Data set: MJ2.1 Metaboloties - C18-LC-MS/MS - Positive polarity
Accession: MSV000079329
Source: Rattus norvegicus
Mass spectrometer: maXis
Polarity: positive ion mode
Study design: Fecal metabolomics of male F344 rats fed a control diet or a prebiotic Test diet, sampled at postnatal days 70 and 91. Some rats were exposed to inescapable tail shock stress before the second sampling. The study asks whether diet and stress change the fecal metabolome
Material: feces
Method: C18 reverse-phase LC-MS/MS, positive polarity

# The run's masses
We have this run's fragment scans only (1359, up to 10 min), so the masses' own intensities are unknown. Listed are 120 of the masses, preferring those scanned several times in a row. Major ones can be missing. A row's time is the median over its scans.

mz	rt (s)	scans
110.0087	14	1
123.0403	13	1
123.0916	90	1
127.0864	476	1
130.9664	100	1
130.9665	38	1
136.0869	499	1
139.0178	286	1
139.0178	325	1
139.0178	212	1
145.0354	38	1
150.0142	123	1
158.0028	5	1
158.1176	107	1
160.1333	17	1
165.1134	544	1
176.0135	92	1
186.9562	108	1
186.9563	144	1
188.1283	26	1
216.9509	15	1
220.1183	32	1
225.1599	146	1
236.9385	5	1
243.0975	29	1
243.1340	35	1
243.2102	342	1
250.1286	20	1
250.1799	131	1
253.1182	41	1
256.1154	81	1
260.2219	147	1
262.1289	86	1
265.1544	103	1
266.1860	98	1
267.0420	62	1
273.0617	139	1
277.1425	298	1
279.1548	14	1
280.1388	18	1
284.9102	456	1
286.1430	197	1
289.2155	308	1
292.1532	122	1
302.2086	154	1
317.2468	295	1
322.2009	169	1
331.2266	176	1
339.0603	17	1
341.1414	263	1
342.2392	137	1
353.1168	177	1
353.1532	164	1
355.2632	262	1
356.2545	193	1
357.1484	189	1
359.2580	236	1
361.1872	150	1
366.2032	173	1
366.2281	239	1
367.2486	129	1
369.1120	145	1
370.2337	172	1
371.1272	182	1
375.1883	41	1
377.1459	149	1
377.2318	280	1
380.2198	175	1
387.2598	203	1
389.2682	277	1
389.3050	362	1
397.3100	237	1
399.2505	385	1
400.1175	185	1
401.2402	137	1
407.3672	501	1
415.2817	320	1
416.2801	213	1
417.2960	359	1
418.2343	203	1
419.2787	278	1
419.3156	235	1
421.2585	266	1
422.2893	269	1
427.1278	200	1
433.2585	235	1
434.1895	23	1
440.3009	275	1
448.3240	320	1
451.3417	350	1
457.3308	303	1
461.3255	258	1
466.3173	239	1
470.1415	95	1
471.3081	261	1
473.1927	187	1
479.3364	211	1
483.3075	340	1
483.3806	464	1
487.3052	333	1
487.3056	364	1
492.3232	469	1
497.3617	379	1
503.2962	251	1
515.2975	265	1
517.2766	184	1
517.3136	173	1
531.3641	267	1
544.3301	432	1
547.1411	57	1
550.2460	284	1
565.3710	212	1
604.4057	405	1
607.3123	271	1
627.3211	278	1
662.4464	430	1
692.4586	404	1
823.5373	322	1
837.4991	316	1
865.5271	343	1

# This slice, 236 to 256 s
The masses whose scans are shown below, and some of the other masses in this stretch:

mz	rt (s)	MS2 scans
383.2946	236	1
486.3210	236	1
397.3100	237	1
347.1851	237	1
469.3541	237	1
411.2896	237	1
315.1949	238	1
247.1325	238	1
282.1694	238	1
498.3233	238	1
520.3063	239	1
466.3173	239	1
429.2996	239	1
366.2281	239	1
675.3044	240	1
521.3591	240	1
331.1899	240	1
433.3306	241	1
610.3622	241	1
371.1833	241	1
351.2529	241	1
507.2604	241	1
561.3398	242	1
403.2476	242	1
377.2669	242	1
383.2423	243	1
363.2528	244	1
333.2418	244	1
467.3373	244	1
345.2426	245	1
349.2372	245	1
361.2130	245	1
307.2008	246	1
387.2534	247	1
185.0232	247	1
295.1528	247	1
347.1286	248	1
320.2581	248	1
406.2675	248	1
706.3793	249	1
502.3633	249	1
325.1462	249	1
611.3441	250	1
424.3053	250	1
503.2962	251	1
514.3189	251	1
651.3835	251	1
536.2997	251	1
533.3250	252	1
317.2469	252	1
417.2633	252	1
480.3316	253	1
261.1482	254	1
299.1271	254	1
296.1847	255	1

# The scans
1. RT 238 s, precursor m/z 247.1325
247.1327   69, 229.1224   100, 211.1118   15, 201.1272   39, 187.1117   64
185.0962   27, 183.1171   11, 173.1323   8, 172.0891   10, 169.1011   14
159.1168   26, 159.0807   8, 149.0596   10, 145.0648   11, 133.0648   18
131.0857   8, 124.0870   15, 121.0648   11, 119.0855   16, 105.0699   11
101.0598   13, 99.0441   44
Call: Composition C15H19O3+; not identified further. Confidence 1.00.

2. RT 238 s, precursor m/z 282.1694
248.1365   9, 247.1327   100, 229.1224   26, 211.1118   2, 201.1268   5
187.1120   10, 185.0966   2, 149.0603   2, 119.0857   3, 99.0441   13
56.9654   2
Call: Fragment formulas: 247.1327 C15H19O3+, 229.1224 C15H17O2+, 99.0441 C5H7O2+. C15H24NO4+; most likely C15H20O4 as [M+NH4]+. No structure assigned. Confidence 0.91.

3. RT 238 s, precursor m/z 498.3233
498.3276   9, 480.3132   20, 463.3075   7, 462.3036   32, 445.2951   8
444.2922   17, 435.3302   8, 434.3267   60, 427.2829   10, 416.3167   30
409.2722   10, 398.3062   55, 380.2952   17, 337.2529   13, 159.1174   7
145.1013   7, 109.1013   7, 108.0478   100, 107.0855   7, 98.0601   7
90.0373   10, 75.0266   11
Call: C27H48NO5S+; most likely C27H47NO5S as [M+H]+. No structure assigned. Confidence 0.95. Class: Steroids and steroid derivatives.
Chance of each structure for C27H47NO5S [M+H]+: CC(CCC(=O)NCCS(C)=O)C1CCC2C3C(O)CC4CC(O)CCC4(C)C3CC(O)C12C, p=0.19; CC(CCC(=O)NCCS(C)=O)C1CCC2C3C(O)C(O)C4CC(O)CCC4(C)C3CCC12C (in silico), p=0.11; other, p=0.70

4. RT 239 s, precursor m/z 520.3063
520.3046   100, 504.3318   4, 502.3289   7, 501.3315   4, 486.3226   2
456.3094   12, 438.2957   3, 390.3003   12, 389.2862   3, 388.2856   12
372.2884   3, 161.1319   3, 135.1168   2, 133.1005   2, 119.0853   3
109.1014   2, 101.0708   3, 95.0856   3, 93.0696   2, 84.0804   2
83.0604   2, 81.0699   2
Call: Comes out with scan 3, and together they fit one molecule, C27H47NO5S, as [M+H]+ there and [M+Na]+ here. That would make the ion C27H47NNaO5S+.

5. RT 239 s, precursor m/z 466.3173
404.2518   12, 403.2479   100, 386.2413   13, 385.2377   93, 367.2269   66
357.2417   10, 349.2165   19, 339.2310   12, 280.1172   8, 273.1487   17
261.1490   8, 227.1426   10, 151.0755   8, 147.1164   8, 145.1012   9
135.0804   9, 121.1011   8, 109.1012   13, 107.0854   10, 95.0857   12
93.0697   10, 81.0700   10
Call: C26H44NO6+; most likely C26H40O6 as [M+NH4]+. No structure assigned. Confidence 0.91.

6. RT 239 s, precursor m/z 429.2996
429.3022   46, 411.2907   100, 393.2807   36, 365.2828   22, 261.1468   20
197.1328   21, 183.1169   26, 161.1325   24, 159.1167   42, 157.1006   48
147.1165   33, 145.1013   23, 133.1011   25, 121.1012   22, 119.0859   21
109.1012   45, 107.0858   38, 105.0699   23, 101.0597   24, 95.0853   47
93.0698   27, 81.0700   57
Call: Assigned ions: 411.2907 C27H39O3+, 157.1006 C12H13+, 95.0853 C7H11+, 81.0700 C6H9+. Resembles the [M+H]+ spectrum of 9-acetyl-17-hydroxy-10,14-dimethyl-20-oxahexacyclo[11.9.0.0<2,10>.0<4,9>.0<14, 19>.0<19,21>]docosane (CC(=O)C12CCCCC1CC1C3CC4OC45CC(O)CCC5(C)C3CCC12C, m/z 387.2894); the precursor differs by +C2H2O. That gives C27H40O4 ([M+H]+). The scaffold is a hypothesis.

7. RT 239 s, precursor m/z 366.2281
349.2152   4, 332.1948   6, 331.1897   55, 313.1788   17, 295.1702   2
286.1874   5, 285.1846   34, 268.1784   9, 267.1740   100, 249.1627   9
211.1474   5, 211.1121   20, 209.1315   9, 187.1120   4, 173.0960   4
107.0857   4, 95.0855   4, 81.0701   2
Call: C20H32NO5+; most likely C20H28O5 as [M+NH4]+. No structure assigned. Confidence 0.93. Class: Prenol lipids.

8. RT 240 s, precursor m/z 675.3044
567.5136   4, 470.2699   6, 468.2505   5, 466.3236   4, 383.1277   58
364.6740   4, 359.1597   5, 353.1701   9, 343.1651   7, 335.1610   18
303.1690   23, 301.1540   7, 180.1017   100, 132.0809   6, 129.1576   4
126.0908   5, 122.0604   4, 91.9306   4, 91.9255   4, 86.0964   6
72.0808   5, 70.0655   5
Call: Small ions: 132.0809 C9H10N+, 86.0964 C5H12N+, 72.0808 C4H10N+. Formula: undetermined. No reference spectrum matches.

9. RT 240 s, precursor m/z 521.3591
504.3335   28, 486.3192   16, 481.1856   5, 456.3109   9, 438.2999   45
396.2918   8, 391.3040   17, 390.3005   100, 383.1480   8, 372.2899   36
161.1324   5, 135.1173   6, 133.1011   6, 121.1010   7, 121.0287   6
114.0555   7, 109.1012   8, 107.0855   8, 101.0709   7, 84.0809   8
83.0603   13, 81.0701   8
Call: Mass differences fit NH3 to 504.3335. Assigned ions: 504.3335 C29H46NO6+, 438.2999 C28H40NO3+, 390.3005 C24H40NO3+, 372.2899 C24H38NO2+. Best ion formula, uncertain: C29H49N2O6+. Confidence 0.64.

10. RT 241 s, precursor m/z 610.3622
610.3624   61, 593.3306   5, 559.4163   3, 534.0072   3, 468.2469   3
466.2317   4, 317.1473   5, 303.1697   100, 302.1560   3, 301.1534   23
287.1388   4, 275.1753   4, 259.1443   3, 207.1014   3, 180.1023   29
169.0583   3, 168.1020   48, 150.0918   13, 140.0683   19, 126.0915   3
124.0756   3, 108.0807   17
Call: Assigned ions: 303.1697 C17H23N2O3+, 180.1023 C10H14NO2+, 168.1020 C9H14NO2+, 108.0807 C7H10N+. [M+NH4]+ of C33H44N4O6; best candidate, uncertain: Urobilinogen, CCC1=C(C)C(Cc2[nH]c(Cc3[nH]c(CC4NC(=O)C(C)=C4CC)c(C)c3CCC(=O)O)c(CCC(=O)O)c2C)NC1=O. Confidence 0.68. Class: Tetrapyrroles and derivatives.
Chance of each structure for C33H44N4O6 [M+NH4]+: Urobilinogen, CCC1=C(C)C(Cc2[nH]c(Cc3[nH]c(CC4NC(=O)C(C)=C4CC)c(C)c3CCC(=O)O)c(CCC(=O)O)c2C)NC1=O, p=0.68; other, p=0.32

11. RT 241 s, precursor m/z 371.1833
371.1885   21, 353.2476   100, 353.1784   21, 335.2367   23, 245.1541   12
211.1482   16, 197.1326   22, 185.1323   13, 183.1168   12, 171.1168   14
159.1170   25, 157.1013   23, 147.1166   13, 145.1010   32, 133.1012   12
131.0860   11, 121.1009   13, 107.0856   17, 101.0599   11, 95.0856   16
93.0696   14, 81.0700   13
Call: Elutes with scan 7, and the two masses fit one molecule, C20H28O5, as [M+NH4]+ there and [M+Na]+ here. The ion is then C20H28NaO5+.

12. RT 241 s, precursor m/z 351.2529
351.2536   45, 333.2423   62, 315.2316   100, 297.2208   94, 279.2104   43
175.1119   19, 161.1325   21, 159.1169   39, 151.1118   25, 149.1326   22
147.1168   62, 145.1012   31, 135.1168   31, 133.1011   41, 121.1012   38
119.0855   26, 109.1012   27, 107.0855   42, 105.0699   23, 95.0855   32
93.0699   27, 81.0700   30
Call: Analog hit: aphidicolin | CC1(CO)C(O)CCC2(C)C1CCC1CC3CC12CCC3(O)CO | [M+H-H2O]+ | delta +30.0106 | +CH2O. That gives C21H35O4+. The link is tentative.

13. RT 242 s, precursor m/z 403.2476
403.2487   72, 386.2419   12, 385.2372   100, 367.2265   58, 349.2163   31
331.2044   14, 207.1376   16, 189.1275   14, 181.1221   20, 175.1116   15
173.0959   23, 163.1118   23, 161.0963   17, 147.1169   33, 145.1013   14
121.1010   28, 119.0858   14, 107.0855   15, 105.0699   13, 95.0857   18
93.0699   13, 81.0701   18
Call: Fragments: 385.2372 C24H33O4+, 367.2265 C24H31O3+, 147.1169 C11H15+. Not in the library, but it fragments like a known compound (CC(CCC(=O)O)C1CCC2C3C(=O)CC4CC(=O)CCC4(C)C3CCC12C) offset by +13.9793 = +O -H2. So [M+H]+ of C24H34O5. Treat the relationship as a lead only.

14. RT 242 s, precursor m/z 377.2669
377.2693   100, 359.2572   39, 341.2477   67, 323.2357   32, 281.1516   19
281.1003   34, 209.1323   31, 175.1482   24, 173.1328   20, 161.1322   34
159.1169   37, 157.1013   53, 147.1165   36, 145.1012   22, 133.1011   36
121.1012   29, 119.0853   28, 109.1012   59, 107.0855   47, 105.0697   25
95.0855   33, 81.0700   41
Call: Best ion formula, uncertain: C23H37O4+. Confidence 0.80.

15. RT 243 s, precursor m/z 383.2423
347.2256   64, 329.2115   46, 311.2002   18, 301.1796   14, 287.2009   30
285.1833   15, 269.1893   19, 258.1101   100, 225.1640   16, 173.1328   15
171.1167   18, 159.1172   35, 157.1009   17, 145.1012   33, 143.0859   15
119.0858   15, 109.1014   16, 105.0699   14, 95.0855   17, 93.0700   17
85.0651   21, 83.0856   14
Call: Assigned ions: 329.2115 C21H29O3+, 287.2009 C19H27O2+, 159.1172 C12H15+, 145.1012 C11H13+. C21H35O6+; most likely C21H34O6 as [M+H]+. No structure assigned. Confidence 0.93. Class: Steroids and steroid derivatives.

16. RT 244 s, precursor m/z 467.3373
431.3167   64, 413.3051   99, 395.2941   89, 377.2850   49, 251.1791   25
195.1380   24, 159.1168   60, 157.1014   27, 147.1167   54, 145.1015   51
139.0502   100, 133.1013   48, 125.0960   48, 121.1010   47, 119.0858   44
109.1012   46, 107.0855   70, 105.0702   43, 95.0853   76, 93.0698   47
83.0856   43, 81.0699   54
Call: Mass differences fit 2 H2O to 431.3167, 3 H2O to 413.3051. Best ion formula, uncertain: C27H47O6+. Confidence 0.50.

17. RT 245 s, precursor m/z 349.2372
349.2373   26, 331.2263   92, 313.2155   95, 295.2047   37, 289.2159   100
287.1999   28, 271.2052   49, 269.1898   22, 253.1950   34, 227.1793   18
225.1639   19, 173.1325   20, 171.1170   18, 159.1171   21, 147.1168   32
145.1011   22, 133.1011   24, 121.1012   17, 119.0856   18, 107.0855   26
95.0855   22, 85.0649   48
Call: C21H33O4+; most likely C21H32O4 as [M+H]+. No structure assigned. Confidence 0.94. Class: Steroids and steroid derivatives.
Chance of each structure for C21H32O4 [M+H]+: CC(=O)C1(O)CCC2C3CCC4CC(O)CCC4(C)C3C(=O)CC21C, p=0.35; CC(=O)C1CCC2C3CCC4CC(O)C(O)CC4(C)C3C(=O)CC12C, p=0.09; Alfadolone, CC12CC(=O)C3C(CCC4CC(O)CCC43C)C1CCC2C(=O)CO, p=0.08; CC(=O)C1CCC2C3CCC4CC(=O)C(O)(O)CC4(C)C3CCC12C, p=0.04; CC(=O)C1CCC2C3CCC4CC5(O)CCC4(C)C3(O5)C(O)CC12C, p=0.03; other, p=0.41

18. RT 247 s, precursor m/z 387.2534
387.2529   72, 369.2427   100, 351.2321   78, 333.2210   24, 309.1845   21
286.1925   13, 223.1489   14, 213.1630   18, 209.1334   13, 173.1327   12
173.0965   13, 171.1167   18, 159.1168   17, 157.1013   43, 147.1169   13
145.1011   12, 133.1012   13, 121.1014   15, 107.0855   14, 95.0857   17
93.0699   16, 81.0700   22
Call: Assigned product ions: 369.2427 C24H33O3+, 351.2321 C24H31O2+. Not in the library, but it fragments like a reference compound (CC(CCC(=O)O)C1CCC2C3CC(=O)C4CC(=O)CCC4(C)C3CCC12C) offset by -2.0157 = -H2. Formula C24H34O4, [M+H]+. The link is tentative.

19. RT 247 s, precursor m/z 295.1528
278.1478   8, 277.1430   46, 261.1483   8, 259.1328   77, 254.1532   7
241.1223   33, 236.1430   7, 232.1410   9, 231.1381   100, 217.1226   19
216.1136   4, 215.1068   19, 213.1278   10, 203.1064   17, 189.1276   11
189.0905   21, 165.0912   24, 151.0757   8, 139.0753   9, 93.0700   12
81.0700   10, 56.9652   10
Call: C16H23O5+; most likely C16H22O5 as [M+H]+. No structure assigned. Confidence 0.77.
Chance of each structure for C16H22O5 [M+H]+: Tocopheronic acid, CC1=C(C)C(=O)C(CCC(C)(O)CCC(=O)O)=C(C)C1=O, p=0.48; other, p=0.52

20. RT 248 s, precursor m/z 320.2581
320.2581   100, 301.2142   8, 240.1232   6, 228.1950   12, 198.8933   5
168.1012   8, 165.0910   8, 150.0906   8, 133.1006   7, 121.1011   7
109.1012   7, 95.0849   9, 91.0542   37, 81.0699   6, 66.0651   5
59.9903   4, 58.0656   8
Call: C20H34NO2+; most likely C20H34NO2 as [M]+. No structure assigned. Confidence 0.83.
Chance of each structure for C20H34NO2 [M]+: C[N+](C)(CCCCCCCCCCC(=O)O)Cc1ccccc1 (in silico), p=0.20; other, p=0.80

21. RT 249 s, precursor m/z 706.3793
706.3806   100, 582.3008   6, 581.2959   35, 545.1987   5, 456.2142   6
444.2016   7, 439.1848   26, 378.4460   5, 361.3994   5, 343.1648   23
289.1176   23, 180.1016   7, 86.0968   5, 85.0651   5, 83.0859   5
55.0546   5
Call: Fragment formulas: 581.2959 C40H38FN2O+, 439.1848 C33H24F+, 343.1648 C19H23N2O4+, 289.1176 C15H17N2O4+. Formula only (level 4): C42H48FN5O4, [M+H]+.

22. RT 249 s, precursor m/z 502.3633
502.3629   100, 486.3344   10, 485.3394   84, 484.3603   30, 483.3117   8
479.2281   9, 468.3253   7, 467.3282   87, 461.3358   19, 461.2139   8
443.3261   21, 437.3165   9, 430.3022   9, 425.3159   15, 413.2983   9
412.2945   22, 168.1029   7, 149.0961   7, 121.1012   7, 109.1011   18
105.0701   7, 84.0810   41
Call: Fragment formulas: 485.3394 C29H45N2O4+, 467.3282 C29H43N2O3+. Best ion formula, uncertain: C29H48N3O4+. Confidence 0.71.

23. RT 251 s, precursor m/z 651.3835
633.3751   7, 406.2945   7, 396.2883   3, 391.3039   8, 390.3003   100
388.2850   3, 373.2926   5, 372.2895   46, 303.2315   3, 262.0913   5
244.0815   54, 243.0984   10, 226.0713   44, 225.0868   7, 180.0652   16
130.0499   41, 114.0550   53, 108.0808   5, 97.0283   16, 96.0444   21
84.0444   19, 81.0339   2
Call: Small ions: 130.0499 C5H8NO3+, 114.0550 C5H8NO2+, 97.0283 C5H5O2+, 96.0444 C5H6NO+, 84.0444 C4H6NO+. Candidate ion formulas, none certain: C34H55N2O10+ 0.35. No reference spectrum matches.

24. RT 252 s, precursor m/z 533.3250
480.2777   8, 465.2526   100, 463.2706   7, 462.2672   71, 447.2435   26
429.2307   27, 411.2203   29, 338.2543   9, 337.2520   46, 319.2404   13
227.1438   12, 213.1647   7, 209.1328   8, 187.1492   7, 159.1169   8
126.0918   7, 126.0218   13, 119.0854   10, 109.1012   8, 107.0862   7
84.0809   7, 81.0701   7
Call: Likely Taurocholic acid, CC(CCC(=O)NCCS(=O)(=O)O)C1CCC2C3C(O)CC4CC(O)CCC4(C)C3CC(O)C12C or a close isomer (C26H45NO7S, [M+NH4]+). Confidence 0.89. Class: Steroids and steroid derivatives.

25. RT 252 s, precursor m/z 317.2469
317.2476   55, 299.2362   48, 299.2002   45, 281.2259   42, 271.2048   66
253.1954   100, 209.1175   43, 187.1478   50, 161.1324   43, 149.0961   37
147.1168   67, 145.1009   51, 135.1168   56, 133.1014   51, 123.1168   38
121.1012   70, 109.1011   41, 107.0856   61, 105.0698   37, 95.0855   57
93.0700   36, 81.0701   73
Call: Composition C21H33O2+; not identified further. Confidence 1.00.
Chance of each structure: pregnenolone, CC(=O)C1CCC2C3CC=C4CC(O)CCC4(C)C3CCC12C as [M+H]+, p=0.41; CC=C1CCC2C3CCC4CC(O)CCC4(C)C3C(=O)CC12C as [M+H]+, p=0.08; CC(=O)C1CCC2C3CC(O)C4CC(O)CCC4(C)C3CCC12C as [M+H-H2O]+, p=0.05; pregn-20-yne-3,17-diol, (3alpha,5beta,17alpha)-, C#CC1(O)CCC2C3CCC4CC(O)CCC4(C)C3CCC21C as [M+H]+, p=0.04; CC12CCC(O)CC1=CCC1C2CCC2(C)C1CCC21CCO1 as [M+H]+, p=0.04; other, p=0.38

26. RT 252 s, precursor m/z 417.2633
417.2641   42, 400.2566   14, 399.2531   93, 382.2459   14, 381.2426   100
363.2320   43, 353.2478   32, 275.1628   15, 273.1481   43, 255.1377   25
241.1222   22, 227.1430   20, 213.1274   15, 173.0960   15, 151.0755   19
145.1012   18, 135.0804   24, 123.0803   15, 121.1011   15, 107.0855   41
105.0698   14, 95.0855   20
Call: Composition C25H37O5+; not identified further. Confidence 1.00. Class: Prenol lipids.

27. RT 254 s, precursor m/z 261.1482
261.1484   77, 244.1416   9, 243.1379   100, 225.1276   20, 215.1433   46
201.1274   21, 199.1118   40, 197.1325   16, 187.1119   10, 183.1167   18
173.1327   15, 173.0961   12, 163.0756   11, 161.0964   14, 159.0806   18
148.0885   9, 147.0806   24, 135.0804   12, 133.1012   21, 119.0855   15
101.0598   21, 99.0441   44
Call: Composition C16H21O3+; not identified further. Confidence 1.00.

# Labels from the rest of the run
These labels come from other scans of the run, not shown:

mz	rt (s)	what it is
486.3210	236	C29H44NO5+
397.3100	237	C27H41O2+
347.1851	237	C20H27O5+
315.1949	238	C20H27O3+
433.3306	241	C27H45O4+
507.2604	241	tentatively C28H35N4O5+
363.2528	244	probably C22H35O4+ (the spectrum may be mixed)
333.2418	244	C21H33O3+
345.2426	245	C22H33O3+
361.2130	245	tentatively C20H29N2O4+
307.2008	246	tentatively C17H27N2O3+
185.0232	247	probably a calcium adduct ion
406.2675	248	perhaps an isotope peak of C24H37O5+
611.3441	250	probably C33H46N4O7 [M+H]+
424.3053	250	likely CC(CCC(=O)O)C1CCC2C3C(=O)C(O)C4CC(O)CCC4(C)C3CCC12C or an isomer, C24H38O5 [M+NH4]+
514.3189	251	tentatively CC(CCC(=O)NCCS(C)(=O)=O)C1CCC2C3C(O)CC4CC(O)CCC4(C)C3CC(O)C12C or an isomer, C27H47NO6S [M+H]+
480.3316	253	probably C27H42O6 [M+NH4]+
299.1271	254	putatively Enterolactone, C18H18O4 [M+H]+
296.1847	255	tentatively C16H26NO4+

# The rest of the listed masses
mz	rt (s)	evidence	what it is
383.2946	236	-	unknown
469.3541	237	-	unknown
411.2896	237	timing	probably [M+H-H2O]+ of the molecule that gives 429.2996 (C27H40O4)
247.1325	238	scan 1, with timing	probably [M+H-H2O]+ of the molecule that gives 282.1694 (C15H20O4)
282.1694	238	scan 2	probably C15H20O4 [M+NH4]+
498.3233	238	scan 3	probably C27H47NO5S [M+H]+
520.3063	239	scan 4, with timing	probably [M+Na]+ of the molecule that gives 498.3233 (C27H47NO5S)
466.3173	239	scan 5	probably C26H40O6 [M+NH4]+
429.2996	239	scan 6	probably C27H40O4 [M+H]+
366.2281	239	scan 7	probably C20H28O5 [M+NH4]+
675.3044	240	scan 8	unknown
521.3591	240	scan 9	tentatively C29H49N2O6+
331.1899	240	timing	probably [M+H-H2O]+ of the molecule that gives 366.2281 (C20H28O5)
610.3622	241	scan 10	tentatively Urobilinogen, C33H44N4O6 [M+NH4]+
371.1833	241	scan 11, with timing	probably [M+Na]+ of the molecule that gives 366.2281 (C20H28O5)
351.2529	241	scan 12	C21H35O4+
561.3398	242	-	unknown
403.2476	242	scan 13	probably C24H34O5 [M+H]+
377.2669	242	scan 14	tentatively C23H37O4+
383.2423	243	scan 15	probably C21H34O6 [M+H]+
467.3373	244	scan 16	tentatively C27H47O6+
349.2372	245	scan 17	probably C21H32O4 [M+H]+
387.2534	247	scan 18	probably C24H34O4 [M+H]+
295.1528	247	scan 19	probably C16H22O5 [M+H]+
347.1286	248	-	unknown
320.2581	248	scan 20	probably C20H34NO2 [M]+
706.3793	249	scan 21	probably C42H48FN5O4 [M+H]+
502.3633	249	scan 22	tentatively C29H48N3O4+
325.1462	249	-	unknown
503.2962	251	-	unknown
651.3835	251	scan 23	unknown
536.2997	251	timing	probably [M+Na]+ of the molecule that gives 514.3189 (C27H47NO6S)
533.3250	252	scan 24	likely Taurocholic acid or an isomer, C26H45NO7S [M+NH4]+
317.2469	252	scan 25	C21H33O2+
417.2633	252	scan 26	C25H37O5+
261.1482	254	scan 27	C16H21O3+

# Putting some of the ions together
- At 238 s, 2 masses probably come from one molecule, C15H20O4: 282.1694 [M+NH4]+ and 247.1325 [M+H-H2O]+.
- At 238 s, 2 masses probably come from one molecule, C27H47NO5S: 498.3233 [M+H]+ and 520.3063 [M+Na]+.
- At 239 s, 2 masses probably come from one molecule, C27H40O4: 429.2996 [M+H]+ and 411.2896 [M+H-H2O]+.
- At 239 s, 3 masses probably come from one molecule, C20H28O5: 366.2281 [M+NH4]+, 371.1833 [M+Na]+ and 331.1899 [M+H-H2O]+.
- At 251 s, 2 masses probably come from one molecule, tentatively CC(CCC(=O)NCCS(C)(=O)=O)C1CCC2C3C(O)CC4CC(O)CCC4(C)C3CC(O)C12C or an isomer (C27H47NO6S): 514.3189 [M+H]+ and 536.2997 [M+Na]+.